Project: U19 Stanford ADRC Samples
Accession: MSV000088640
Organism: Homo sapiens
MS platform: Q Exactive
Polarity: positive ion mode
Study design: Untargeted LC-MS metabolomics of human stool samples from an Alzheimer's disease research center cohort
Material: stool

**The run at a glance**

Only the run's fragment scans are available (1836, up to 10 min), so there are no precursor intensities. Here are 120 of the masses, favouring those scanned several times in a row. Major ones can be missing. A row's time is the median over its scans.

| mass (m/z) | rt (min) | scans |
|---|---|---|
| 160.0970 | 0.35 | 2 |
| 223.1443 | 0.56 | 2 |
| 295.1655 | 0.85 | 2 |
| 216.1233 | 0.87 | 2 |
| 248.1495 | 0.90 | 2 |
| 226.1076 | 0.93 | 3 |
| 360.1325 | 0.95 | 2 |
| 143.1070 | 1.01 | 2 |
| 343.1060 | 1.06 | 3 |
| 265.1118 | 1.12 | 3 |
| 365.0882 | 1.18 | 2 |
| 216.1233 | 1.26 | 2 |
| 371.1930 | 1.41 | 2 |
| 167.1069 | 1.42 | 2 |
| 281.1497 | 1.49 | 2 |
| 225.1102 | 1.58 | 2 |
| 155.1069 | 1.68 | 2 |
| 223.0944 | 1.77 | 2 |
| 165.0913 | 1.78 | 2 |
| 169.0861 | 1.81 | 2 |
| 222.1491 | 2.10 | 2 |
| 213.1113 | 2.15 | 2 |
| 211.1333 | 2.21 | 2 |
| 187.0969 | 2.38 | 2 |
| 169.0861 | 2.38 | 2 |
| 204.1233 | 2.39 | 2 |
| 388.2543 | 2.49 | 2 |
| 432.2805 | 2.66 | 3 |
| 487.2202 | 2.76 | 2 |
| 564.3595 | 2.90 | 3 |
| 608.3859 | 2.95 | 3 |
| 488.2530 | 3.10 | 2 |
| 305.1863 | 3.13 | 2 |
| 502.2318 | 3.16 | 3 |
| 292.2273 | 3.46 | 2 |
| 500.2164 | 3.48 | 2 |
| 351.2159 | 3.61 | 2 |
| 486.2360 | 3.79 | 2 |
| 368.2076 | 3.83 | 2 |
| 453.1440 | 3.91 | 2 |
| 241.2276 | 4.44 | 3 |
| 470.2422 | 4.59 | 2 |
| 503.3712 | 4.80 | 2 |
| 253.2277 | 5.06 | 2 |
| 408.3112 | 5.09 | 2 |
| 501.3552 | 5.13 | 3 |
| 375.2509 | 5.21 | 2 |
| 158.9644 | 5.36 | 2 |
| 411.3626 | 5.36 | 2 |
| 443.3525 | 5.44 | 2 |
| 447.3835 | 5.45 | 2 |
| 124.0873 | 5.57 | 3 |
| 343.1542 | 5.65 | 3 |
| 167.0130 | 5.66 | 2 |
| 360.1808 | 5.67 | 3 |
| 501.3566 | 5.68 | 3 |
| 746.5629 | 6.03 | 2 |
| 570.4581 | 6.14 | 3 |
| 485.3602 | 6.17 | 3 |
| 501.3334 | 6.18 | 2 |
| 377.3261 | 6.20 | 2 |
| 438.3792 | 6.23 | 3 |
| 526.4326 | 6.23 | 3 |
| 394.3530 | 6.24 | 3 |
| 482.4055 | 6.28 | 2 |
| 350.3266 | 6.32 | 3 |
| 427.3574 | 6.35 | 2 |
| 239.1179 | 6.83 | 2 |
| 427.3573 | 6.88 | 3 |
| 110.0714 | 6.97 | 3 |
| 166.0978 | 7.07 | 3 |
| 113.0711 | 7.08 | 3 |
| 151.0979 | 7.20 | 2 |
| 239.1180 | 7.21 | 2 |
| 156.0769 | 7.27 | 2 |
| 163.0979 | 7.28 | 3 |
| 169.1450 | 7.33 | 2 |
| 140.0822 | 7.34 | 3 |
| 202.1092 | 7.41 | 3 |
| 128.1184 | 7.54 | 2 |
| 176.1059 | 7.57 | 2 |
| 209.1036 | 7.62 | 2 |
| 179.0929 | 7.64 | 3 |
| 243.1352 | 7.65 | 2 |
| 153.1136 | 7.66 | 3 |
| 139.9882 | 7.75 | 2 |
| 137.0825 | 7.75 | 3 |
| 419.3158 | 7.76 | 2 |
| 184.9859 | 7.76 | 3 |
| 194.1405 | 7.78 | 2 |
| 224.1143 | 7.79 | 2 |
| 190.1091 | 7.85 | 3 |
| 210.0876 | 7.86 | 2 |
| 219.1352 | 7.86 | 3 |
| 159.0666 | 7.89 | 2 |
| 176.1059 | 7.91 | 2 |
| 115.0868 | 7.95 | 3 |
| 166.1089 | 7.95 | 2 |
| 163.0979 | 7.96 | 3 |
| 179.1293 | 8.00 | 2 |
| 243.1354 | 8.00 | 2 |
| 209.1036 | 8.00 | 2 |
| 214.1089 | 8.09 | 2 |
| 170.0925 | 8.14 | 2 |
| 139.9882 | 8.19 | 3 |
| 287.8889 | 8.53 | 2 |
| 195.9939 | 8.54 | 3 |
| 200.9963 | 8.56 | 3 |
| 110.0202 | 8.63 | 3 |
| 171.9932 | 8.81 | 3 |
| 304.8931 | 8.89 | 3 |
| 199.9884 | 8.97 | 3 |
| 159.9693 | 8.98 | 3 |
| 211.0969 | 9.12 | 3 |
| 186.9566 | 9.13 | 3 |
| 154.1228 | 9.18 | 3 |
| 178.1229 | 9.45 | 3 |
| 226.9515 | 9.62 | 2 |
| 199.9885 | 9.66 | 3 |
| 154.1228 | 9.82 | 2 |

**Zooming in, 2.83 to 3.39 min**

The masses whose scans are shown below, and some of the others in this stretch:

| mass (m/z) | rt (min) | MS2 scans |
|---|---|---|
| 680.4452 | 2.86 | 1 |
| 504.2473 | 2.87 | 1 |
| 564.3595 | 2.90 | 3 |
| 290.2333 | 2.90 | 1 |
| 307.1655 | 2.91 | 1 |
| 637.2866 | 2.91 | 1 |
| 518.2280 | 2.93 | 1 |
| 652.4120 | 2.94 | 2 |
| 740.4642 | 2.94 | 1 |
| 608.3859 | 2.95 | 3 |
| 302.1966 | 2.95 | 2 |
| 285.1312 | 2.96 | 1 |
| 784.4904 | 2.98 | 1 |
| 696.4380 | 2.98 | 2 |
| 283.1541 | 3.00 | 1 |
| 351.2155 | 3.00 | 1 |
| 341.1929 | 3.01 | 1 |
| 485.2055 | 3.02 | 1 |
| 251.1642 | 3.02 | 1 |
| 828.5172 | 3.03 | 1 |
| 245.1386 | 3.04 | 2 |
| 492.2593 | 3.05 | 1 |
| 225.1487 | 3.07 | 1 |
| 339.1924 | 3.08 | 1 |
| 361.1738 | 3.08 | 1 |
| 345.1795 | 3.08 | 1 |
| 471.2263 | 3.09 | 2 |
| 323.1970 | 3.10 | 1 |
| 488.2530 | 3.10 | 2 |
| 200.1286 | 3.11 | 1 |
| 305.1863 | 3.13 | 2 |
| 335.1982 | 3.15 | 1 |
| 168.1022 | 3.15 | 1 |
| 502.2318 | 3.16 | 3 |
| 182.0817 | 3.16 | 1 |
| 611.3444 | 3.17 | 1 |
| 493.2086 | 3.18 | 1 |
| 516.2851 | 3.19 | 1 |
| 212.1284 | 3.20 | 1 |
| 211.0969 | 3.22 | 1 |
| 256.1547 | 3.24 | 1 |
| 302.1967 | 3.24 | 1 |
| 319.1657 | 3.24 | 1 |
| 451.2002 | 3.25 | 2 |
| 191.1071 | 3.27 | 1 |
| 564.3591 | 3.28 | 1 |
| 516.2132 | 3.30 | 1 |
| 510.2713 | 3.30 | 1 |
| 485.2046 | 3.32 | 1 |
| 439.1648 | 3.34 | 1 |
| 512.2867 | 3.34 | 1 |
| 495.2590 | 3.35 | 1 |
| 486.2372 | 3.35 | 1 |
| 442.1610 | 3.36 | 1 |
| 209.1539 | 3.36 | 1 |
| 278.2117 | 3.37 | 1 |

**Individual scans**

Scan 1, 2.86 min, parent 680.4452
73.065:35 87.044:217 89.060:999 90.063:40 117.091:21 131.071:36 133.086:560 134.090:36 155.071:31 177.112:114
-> C30H66NO15+; most likely C30H62O15 as [M+NH4]+. No structure assigned. Estimated probability 0.87.
Candidates for C30H62O15 [M+NH4]+, with the chance of each: CCOCCOCCOCCOCCOCCOCCOCCOCCOCCOCCOCCOCCOCCOCCO (0.43); OCCOCCOCCOCCOCCOCCOCCCCOCCOCCOCCOCCOCCOCCOCCO (0.17); not listed (0.40)
Peak assignments: m/z 177.112 C8H17O4+; m/z 133.086 C6H13O3+; m/z 89.060 C4H9O2+; m/z 87.044 C4H7O2+

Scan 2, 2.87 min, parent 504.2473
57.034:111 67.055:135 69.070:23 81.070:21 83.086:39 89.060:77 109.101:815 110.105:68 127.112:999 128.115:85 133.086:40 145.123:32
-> Fragments with one fitting formula: 127.112 C8H15O+, 109.101 C8H13+, 89.060 C4H9O2+, 67.055 C5H7+, 57.034 C3H5O+. Tentative formulas, best first: C27H35N3NaO5+ 0.14. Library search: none.

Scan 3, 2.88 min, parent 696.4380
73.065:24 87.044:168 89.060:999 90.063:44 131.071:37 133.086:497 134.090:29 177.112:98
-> Likely HO-PEG15-OH, OCCOCCOCCOCCOCCOCCOCCOCCOCCOCCOCCOCCOCCOCCOCCO (C30H62O16, [M+NH4]+). Estimated probability 0.89. Class: Organooxygen compounds.
Candidates for C30H62O16 [M+NH4]+, with the chance of each: HO-PEG15-OH, OCCOCCOCCOCCOCCOCCOCCOCCOCCOCCOCCOCCOCCOCCOCCO (0.89); not listed (0.11)
Peak assignments: m/z 177.112 C8H17O4+ from *CCOCCOCCOCCO; m/z 133.086 C6H13O3+ from *CCOCCOCCO; m/z 89.060 C4H9O2+ from *CCOCCO; m/z 87.044 C4H7O2+

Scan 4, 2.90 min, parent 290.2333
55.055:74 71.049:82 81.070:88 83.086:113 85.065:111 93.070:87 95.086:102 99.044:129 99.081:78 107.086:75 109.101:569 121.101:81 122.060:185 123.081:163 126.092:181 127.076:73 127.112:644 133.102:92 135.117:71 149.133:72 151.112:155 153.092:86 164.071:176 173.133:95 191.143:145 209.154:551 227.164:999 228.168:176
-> C15H32NO4+; most likely C15H28O4 as [M+NH4]+. No structure assigned. Estimated probability 0.83.
Peak assignments: m/z 227.164 C13H23O3+; m/z 209.154 C13H21O2+; m/z 191.143 C13H19O+; m/z 173.133 C13H17+; m/z 153.092 C9H13O2+; m/z 151.112 C10H15O+; m/z 149.133 C11H17+; m/z 135.117 C10H15+; m/z 133.102 C10H13+; m/z 127.112 C8H15O+; m/z 127.076 C7H11O2+; m/z 123.081 C8H11O+; m/z 121.101 C9H13+; m/z 109.101 C8H13+; m/z 107.086 C8H11+; m/z 99.081 C6H11O+; m/z 99.044 C5H7O2+; m/z 95.086 C7H11+; m/z 93.070 C7H9+; m/z 85.065 C5H9O+; m/z 83.086 C6H11+; m/z 81.070 C6H9+; m/z 71.049 C4H7O+; m/z 55.055 C4H7+

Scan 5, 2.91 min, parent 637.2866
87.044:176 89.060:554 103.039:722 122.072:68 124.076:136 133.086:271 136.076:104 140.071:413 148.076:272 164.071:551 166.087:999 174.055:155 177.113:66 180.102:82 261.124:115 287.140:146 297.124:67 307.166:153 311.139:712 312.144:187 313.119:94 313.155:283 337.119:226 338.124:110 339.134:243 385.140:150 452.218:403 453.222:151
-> Best ion formula, uncertain: C32H45O13+. The call may need more than this one scan. Some main peaks are unassigned, so the spectrum may be mixed.

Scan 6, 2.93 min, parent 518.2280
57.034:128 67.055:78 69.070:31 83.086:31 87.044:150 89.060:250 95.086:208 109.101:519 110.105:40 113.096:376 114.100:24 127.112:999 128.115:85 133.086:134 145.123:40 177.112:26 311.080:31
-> Fragments with one fitting formula: 133.086 C6H13O3+, 127.112 C8H15O+, 113.096 C7H13O+, 109.101 C8H13+, 95.086 C7H11+, 89.060 C4H9O2+, 87.044 C4H7O2+, 67.055 C5H7+, 57.034 C3H5O+. No formula scored well. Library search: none.

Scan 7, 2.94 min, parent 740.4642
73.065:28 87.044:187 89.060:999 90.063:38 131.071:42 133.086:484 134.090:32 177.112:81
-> Likely HO-PEG16-OH, OCCOCCOCCOCCOCCOCCOCCOCCOCCOCCOCCOCCOCCOCCOCCOCCO (C32H66O17, [M+NH4]+). Estimated probability 0.84.
Candidates for C32H66O17 [M+NH4]+, with the chance of each: HO-PEG16-OH, OCCOCCOCCOCCOCCOCCOCCOCCOCCOCCOCCOCCOCCOCCOCCOCCO (0.84); not listed (0.16)
Peak assignments: m/z 177.112 C8H17O4+ from *CCOCCOCCOCCO; m/z 133.086 C6H13O3+ from *CCOCCOCCO; m/z 131.071 C6H11O3+; m/z 89.060 C4H9O2+ from *CCOCCO; m/z 87.044 C4H7O2+

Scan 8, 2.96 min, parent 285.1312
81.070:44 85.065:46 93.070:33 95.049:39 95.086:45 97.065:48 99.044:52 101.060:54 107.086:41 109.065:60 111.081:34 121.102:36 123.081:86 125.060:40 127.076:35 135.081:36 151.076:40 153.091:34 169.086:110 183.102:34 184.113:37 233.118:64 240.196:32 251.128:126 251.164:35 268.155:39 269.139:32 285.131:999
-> The ion is C12H22NaO6+. This ion alone may not settle the call. Estimated probability 0.97.
Peak assignments: m/z 285.131 C12H22NaO6+ precursor; m/z 183.102 C10H15O3+; m/z 169.086 C9H13O3+; m/z 153.091 C9H13O2+; m/z 151.076 C9H11O2+; m/z 135.081 C9H11O+; m/z 127.076 C7H11O2+; m/z 125.060 C7H9O2+; m/z 123.081 C8H11O+; m/z 121.102 C9H13+; m/z 111.081 C7H11O+; m/z 109.065 C7H9O+; m/z 107.086 C8H11+; m/z 101.060 C5H9O2+; m/z 99.044 C5H7O2+; m/z 97.065 C6H9O+; m/z 95.086 C7H11+; m/z 95.049 C6H7O+; m/z 93.070 C7H9+; m/z 85.065 C5H9O+; m/z 81.070 C6H9+

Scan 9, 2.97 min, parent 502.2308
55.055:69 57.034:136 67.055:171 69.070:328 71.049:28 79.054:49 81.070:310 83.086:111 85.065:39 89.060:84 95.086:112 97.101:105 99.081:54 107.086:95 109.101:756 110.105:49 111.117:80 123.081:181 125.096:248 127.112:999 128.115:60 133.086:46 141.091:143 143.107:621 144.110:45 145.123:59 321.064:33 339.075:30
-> Fragments with one fitting formula: 145.123 C8H17O2+, 143.107 C8H15O2+, 141.091 C8H13O2+, 127.112 C8H15O+, 125.096 C8H13O+, 123.081 C8H11O+, 111.117 C8H15+, 109.101 C8H13+, 107.086 C8H11+, 99.081 C6H11O+, 97.101 C7H13+, 95.086 C7H11+, 89.060 C4H9O2+, 83.086 C6H11+, 81.070 C6H9+, 69.070 C5H9+, 67.055 C5H7+, 57.034 C3H5O+, 55.055 C4H7+. No formula scored well. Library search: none.

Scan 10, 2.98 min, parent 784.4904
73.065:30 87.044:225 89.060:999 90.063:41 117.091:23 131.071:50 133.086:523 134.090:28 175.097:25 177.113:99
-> Likely HO-PEG17-OH, OCCOCCOCCOCCOCCOCCOCCOCCOCCOCCOCCOCCOCCOCCOCCOCCOCCO (C34H70O18, [M+NH4]+). Estimated probability 0.87.
Candidates for C34H70O18 [M+NH4]+, with the chance of each: HO-PEG17-OH, OCCOCCOCCOCCOCCOCCOCCOCCOCCOCCOCCOCCOCCOCCOCCOCCOCCO (0.87); not listed (0.13)
Peak assignments: m/z 177.113 C8H17O4+ from *CCOCCOCCOCCO; m/z 133.086 C6H13O3+ from *CCOCCOCCO; m/z 131.071 C6H11O3+; m/z 89.060 C4H9O2+ from *CCOCCO; m/z 87.044 C4H7O2+

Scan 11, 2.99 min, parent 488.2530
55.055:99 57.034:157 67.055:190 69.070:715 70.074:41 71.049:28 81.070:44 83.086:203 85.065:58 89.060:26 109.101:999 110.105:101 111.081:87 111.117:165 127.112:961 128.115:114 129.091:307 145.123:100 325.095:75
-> Best ion formula, uncertain: C20H42NO10S+. This ion alone may not settle the call. Estimated probability 0.56.
Peak assignments: m/z 145.123 C8H17O2+; m/z 129.091 C7H13O2+; m/z 127.112 C8H15O+; m/z 111.117 C8H15+; m/z 111.081 C7H11O+; m/z 109.101 C8H13+; m/z 85.065 C5H9O+; m/z 83.086 C6H11+; m/z 81.070 C6H9+; m/z 69.070 C5H9+; m/z 67.055 C5H7+; m/z 57.034 C3H5O+; m/z 55.055 C4H7+

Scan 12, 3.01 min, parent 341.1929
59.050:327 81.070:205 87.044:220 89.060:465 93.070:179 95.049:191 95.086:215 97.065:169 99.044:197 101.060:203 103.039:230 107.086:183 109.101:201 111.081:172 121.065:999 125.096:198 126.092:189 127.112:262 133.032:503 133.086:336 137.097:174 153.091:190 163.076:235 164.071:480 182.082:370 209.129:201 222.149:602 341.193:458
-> Fragments with one fitting formula: 137.097 C9H13O+, 133.086 C6H13O3+, 127.112 C8H15O+, 126.092 C7H12NO+, 125.096 C8H13O+, 121.065 C8H9O+, 111.081 C7H11O+, 109.101 C8H13+, 107.086 C8H11+, 103.039 C4H7O3+, 101.060 C5H9O2+, 99.044 C5H7O2+, 97.065 C6H9O+, 95.086 C7H11+, 95.049 C6H7O+, 93.070 C7H9+, 89.060 C4H9O2+, 87.044 C4H7O2+, 81.070 C6H9+, 59.050 C3H7O+. No formula scored well. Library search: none.

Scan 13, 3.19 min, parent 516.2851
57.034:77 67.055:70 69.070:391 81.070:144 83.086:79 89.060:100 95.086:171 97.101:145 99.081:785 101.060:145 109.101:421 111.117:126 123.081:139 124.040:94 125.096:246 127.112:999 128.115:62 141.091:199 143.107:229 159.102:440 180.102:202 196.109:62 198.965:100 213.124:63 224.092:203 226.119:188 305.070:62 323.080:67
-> Fragments with one fitting formula: 159.102 C8H15O3+, 143.107 C8H15O2+, 141.091 C8H13O2+, 127.112 C8H15O+, 125.096 C8H13O+, 124.040 C6H6NO2+, 123.081 C8H11O+, 111.117 C8H15+, 109.101 C8H13+, 101.060 C5H9O2+, 99.081 C6H11O+, 97.101 C7H13+, 95.086 C7H11+, 89.060 C4H9O2+, 83.086 C6H11+, 81.070 C6H9+, 69.070 C5H9+, 67.055 C5H7+, 57.034 C3H5O+. No formula scored well. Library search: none.

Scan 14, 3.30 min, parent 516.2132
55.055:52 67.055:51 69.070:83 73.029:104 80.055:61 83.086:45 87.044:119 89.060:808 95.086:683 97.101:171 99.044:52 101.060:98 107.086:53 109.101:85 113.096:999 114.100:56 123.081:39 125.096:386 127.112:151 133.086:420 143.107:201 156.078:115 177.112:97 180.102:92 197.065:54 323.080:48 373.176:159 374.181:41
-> Fragments with one fitting formula: 143.107 C8H15O2+, 133.086 C6H13O3+, 127.112 C8H15O+, 125.096 C8H13O+, 113.096 C7H13O+, 109.101 C8H13+, 107.086 C8H11+, 101.060 C5H9O2+, 99.044 C5H7O2+, 97.101 C7H13+, 95.086 C7H11+, 89.060 C4H9O2+, 87.044 C4H7O2+, 73.029 C3H5O2+, 69.070 C5H9+, 67.055 C5H7+, 55.055 C4H7+. Tentative formulas, best first: C29H30N3O6+ 0.36. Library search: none.

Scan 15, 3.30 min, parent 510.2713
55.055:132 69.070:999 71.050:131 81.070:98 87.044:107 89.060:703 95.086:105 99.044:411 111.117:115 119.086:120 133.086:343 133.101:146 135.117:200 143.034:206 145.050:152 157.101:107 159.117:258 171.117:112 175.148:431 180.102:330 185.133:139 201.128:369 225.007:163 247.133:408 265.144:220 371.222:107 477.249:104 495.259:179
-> Fragments with one fitting formula: 171.117 C13H15+, 159.117 C12H15+, 157.101 C12H13+, 145.050 C6H9O4+, 143.034 C6H7O4+, 135.117 C10H15+, 133.101 C10H13+, 133.086 C6H13O3+, 119.086 C9H11+, 111.117 C8H15+, 99.044 C5H7O2+, 95.086 C7H11+, 89.060 C4H9O2+, 87.044 C4H7O2+, 81.070 C6H9+, 71.050 C4H7O+, 69.070 C5H9+, 55.055 C4H7+. Tentative formulas, best first: C26H40NO9+ 0.43. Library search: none.

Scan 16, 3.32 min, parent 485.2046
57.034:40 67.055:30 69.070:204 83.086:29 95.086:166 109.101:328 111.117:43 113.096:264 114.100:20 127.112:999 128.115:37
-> Fragments with one fitting formula: 127.112 C8H15O+, 113.096 C7H13O+, 109.101 C8H13+, 95.086 C7H11+, 69.070 C5H9+. Tentative formulas, best first: C22H34N2O8P+ 0.11. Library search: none.

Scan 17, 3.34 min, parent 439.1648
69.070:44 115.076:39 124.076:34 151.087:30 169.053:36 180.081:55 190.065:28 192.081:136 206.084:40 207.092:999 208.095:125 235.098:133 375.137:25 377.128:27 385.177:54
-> [M+H]+ of C22H23ClN6O2; a weak lead is CC(O)CCc1nc(Cl)c(CO)n1Cc1ccc(-c2ccccc2-c2nn[nH]n2)cc1 or something close to it. Estimated probability 0.52.
Candidates for C22H23ClN6O2 [M+H]+, with the chance of each: CC(O)CCc1nc(Cl)c(CO)n1Cc1ccc(-c2ccccc2-c2nn[nH]n2)cc1 (0.41); CCCC(O)c1nc(Cl)c(CO)n1Cc1ccc(-c2ccccc2-c2nn[nH]n2)cc1 (0.06); not listed (0.53)
Peak assignments: m/z 385.177 C22H21N6O+; m/z 235.098 C14H11N4+; m/z 207.092 C14H11N2+; m/z 192.081 C14H10N+; m/z 180.081 C13H10N+; m/z 69.070 C5H9+

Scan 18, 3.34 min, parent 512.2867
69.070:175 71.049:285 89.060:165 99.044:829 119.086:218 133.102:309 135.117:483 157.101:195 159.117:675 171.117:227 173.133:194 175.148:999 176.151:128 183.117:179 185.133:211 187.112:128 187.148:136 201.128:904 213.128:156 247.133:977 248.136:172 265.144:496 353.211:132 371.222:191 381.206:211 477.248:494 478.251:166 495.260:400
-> Best ion formula, uncertain: C26H42NO9+. This ion alone may not settle the call. Estimated probability 0.75.
Peak assignments: m/z 495.260 C26H39O9+ loss of NH3; m/z 477.248 C26H37O8+ loss of H2O + NH3; m/z 381.206 C24H29O4+; m/z 371.222 C23H31O4+; m/z 353.211 C23H29O3+; m/z 265.144 C15H21O4+; m/z 247.133 C15H19O3+; m/z 213.128 C15H17O+; m/z 201.128 C14H17O+; m/z 187.148 C14H19+; m/z 187.112 C13H15O+; m/z 185.133 C14H17+; m/z 183.117 C14H15+; m/z 175.148 C13H19+; m/z 173.133 C13H17+; m/z 171.117 C13H15+; m/z 159.117 C12H15+; m/z 157.101 C12H13+; m/z 135.117 C10H15+; m/z 133.102 C10H13+; m/z 119.086 C9H11+; m/z 99.044 C5H7O2+; m/z 89.060 C4H9O2+; m/z 71.049 C4H7O+; m/z 69.070 C5H9+

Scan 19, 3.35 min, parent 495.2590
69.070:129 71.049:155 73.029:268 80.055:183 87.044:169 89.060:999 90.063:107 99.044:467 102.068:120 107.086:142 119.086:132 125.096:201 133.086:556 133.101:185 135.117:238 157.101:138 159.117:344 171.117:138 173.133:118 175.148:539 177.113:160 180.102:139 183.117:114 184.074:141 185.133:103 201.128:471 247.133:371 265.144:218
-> Best ion formula, uncertain: C26H39O9+. Estimated probability 0.85.
Peak assignments: m/z 265.144 C15H21O4+; m/z 247.133 C15H19O3+; m/z 201.128 C14H17O+; m/z 185.133 C14H17+; m/z 183.117 C14H15+; m/z 177.113 C8H17O4+; m/z 175.148 C13H19+; m/z 173.133 C13H17+; m/z 171.117 C13H15+; m/z 159.117 C12H15+; m/z 157.101 C12H13+; m/z 135.117 C10H15+; m/z 133.101 C10H13+; m/z 133.086 C6H13O3+; m/z 125.096 C8H13O+; m/z 119.086 C9H11+; m/z 107.086 C8H11+; m/z 99.044 C5H7O2+; m/z 89.060 C4H9O2+; m/z 87.044 C4H7O2+; m/z 73.029 C3H5O2+; m/z 71.049 C4H7O+; m/z 69.070 C5H9+

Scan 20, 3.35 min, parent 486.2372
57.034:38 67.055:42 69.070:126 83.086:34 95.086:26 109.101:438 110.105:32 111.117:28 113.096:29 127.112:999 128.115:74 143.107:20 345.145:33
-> Fragments with one fitting formula: 127.112 C8H15O+, 109.101 C8H13+, 69.070 C5H9+. Tentative formulas, best first: C22H37N3O7P+ 0.19. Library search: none.

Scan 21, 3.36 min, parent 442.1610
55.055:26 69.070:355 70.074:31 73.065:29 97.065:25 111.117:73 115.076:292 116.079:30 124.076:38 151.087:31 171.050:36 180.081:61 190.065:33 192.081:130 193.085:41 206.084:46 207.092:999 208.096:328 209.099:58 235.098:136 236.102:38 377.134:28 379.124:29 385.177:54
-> [M+H]+ of C23H19N7O3; a weak lead is Cc1nc(CO)nc2c1c(O)cc(=O)n2Cc1ccc(-c2ccccc2-c2nn[nH]n2)cc1 or something close to it. Estimated probability 0.50.
Peak assignments: m/z 235.098 C14H11N4+; m/z 207.092 C14H11N2+; m/z 192.081 C14H10N+; m/z 180.081 C13H10N+; m/z 115.076 C6H11O2+; m/z 69.070 C5H9+

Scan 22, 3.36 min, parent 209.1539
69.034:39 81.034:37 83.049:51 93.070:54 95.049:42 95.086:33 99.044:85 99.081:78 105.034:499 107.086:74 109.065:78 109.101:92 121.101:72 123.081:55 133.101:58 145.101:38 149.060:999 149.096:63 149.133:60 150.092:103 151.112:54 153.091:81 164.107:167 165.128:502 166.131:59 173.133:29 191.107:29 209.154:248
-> C13H21O2+; most likely C13H20O2 as [M+H]+. No structure assigned. Some main peaks are unassigned, so the spectrum may be mixed.

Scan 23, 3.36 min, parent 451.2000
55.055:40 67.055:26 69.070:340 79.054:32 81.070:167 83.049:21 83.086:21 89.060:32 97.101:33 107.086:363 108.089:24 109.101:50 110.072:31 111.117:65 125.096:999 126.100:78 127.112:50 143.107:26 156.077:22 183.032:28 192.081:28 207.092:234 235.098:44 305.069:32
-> Fragments with one fitting formula: 125.096 C8H13O+, 111.117 C8H15+, 109.101 C8H13+, 107.086 C8H11+, 81.070 C6H9+, 69.070 C5H9+. Tentative formulas, best first: C23H32ClN2O5+ 0.11. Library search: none.

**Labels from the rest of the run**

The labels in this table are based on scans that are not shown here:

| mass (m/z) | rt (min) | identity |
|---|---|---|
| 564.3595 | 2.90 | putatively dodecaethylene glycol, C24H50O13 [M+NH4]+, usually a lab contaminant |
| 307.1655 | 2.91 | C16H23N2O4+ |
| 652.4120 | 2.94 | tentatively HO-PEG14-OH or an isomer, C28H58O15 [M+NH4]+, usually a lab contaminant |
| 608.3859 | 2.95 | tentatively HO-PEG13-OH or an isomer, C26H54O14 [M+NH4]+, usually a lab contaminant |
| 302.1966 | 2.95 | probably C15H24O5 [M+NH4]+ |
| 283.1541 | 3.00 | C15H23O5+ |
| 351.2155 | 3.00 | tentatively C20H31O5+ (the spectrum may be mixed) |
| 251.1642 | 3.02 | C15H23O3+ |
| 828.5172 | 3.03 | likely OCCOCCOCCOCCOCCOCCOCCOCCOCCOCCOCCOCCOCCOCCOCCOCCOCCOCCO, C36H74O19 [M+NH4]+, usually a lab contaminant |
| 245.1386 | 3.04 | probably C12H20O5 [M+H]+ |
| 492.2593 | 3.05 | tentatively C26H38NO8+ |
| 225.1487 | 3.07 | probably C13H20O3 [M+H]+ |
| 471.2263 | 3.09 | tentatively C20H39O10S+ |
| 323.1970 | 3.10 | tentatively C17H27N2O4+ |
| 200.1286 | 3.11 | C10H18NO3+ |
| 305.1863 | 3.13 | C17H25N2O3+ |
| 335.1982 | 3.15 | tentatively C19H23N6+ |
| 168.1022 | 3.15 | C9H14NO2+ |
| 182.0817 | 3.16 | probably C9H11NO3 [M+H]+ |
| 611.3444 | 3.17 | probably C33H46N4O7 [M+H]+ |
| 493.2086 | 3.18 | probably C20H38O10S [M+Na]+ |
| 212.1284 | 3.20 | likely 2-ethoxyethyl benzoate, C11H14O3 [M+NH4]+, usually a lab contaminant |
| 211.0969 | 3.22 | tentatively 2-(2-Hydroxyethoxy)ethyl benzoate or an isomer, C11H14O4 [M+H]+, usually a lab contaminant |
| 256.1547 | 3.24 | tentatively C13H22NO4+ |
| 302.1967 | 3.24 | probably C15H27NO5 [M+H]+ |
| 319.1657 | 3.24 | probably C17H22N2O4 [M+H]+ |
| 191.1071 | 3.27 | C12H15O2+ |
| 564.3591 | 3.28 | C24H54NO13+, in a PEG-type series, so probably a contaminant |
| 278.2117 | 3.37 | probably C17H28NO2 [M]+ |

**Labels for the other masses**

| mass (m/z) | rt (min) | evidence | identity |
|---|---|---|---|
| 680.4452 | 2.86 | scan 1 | probably C30H62O15 [M+NH4]+, in a PEG-type series, so probably a contaminant |
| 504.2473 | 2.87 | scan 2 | not assigned |
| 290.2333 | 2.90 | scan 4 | probably C15H28O4 [M+NH4]+ |
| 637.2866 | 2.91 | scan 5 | tentatively C32H45O13+ (the spectrum may be mixed) |
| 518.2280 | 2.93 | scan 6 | not assigned |
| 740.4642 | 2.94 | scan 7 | likely HO-PEG16-OH, C32H66O17 [M+NH4]+, usually a lab contaminant |
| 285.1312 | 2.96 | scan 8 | probably C12H22NaO6+ |
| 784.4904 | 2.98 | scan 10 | likely HO-PEG17-OH, C34H70O18 [M+NH4]+, usually a lab contaminant |
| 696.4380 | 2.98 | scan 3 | likely HO-PEG15-OH, C30H62O16 [M+NH4]+, usually a lab contaminant |
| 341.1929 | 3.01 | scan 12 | not assigned |
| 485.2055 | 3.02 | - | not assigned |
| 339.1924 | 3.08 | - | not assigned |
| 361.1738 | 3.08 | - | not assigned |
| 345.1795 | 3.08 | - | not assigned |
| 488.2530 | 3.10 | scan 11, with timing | probably [M+NH4]+ of the molecule that gives 493.2086 (C20H38O10S) |
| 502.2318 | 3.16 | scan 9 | not assigned |
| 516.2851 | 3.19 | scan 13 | not assigned |
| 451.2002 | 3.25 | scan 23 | not assigned |
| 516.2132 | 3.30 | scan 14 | not assigned |
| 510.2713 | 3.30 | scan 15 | not assigned |
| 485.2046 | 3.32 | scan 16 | not assigned |
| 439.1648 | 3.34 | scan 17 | tentatively CC(O)CCc1nc(Cl)c(CO)n1Cc1ccc(-c2ccccc2-c2nn[nH]n2)cc1 or an isomer, C22H23ClN6O2 [M+H]+ |
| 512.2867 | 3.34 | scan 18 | tentatively C26H42NO9+ |
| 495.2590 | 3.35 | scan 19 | tentatively C26H39O9+ |
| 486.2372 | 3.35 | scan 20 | not assigned |
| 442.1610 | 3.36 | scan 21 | tentatively Cc1nc(CO)nc2c1c(O)cc(=O)n2Cc1ccc(-c2ccccc2-c2nn[nH]n2)cc1 or an isomer, C23H19N7O3 [M+H]+ |
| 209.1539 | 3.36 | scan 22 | probably C13H20O2 [M+H]+ (the spectrum may be mixed) |

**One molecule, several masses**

- At 3.18 min, 2 masses probably come from one molecule, C20H38O10S: 493.2086 [M+Na]+ and 488.2530 [M+NH4]+.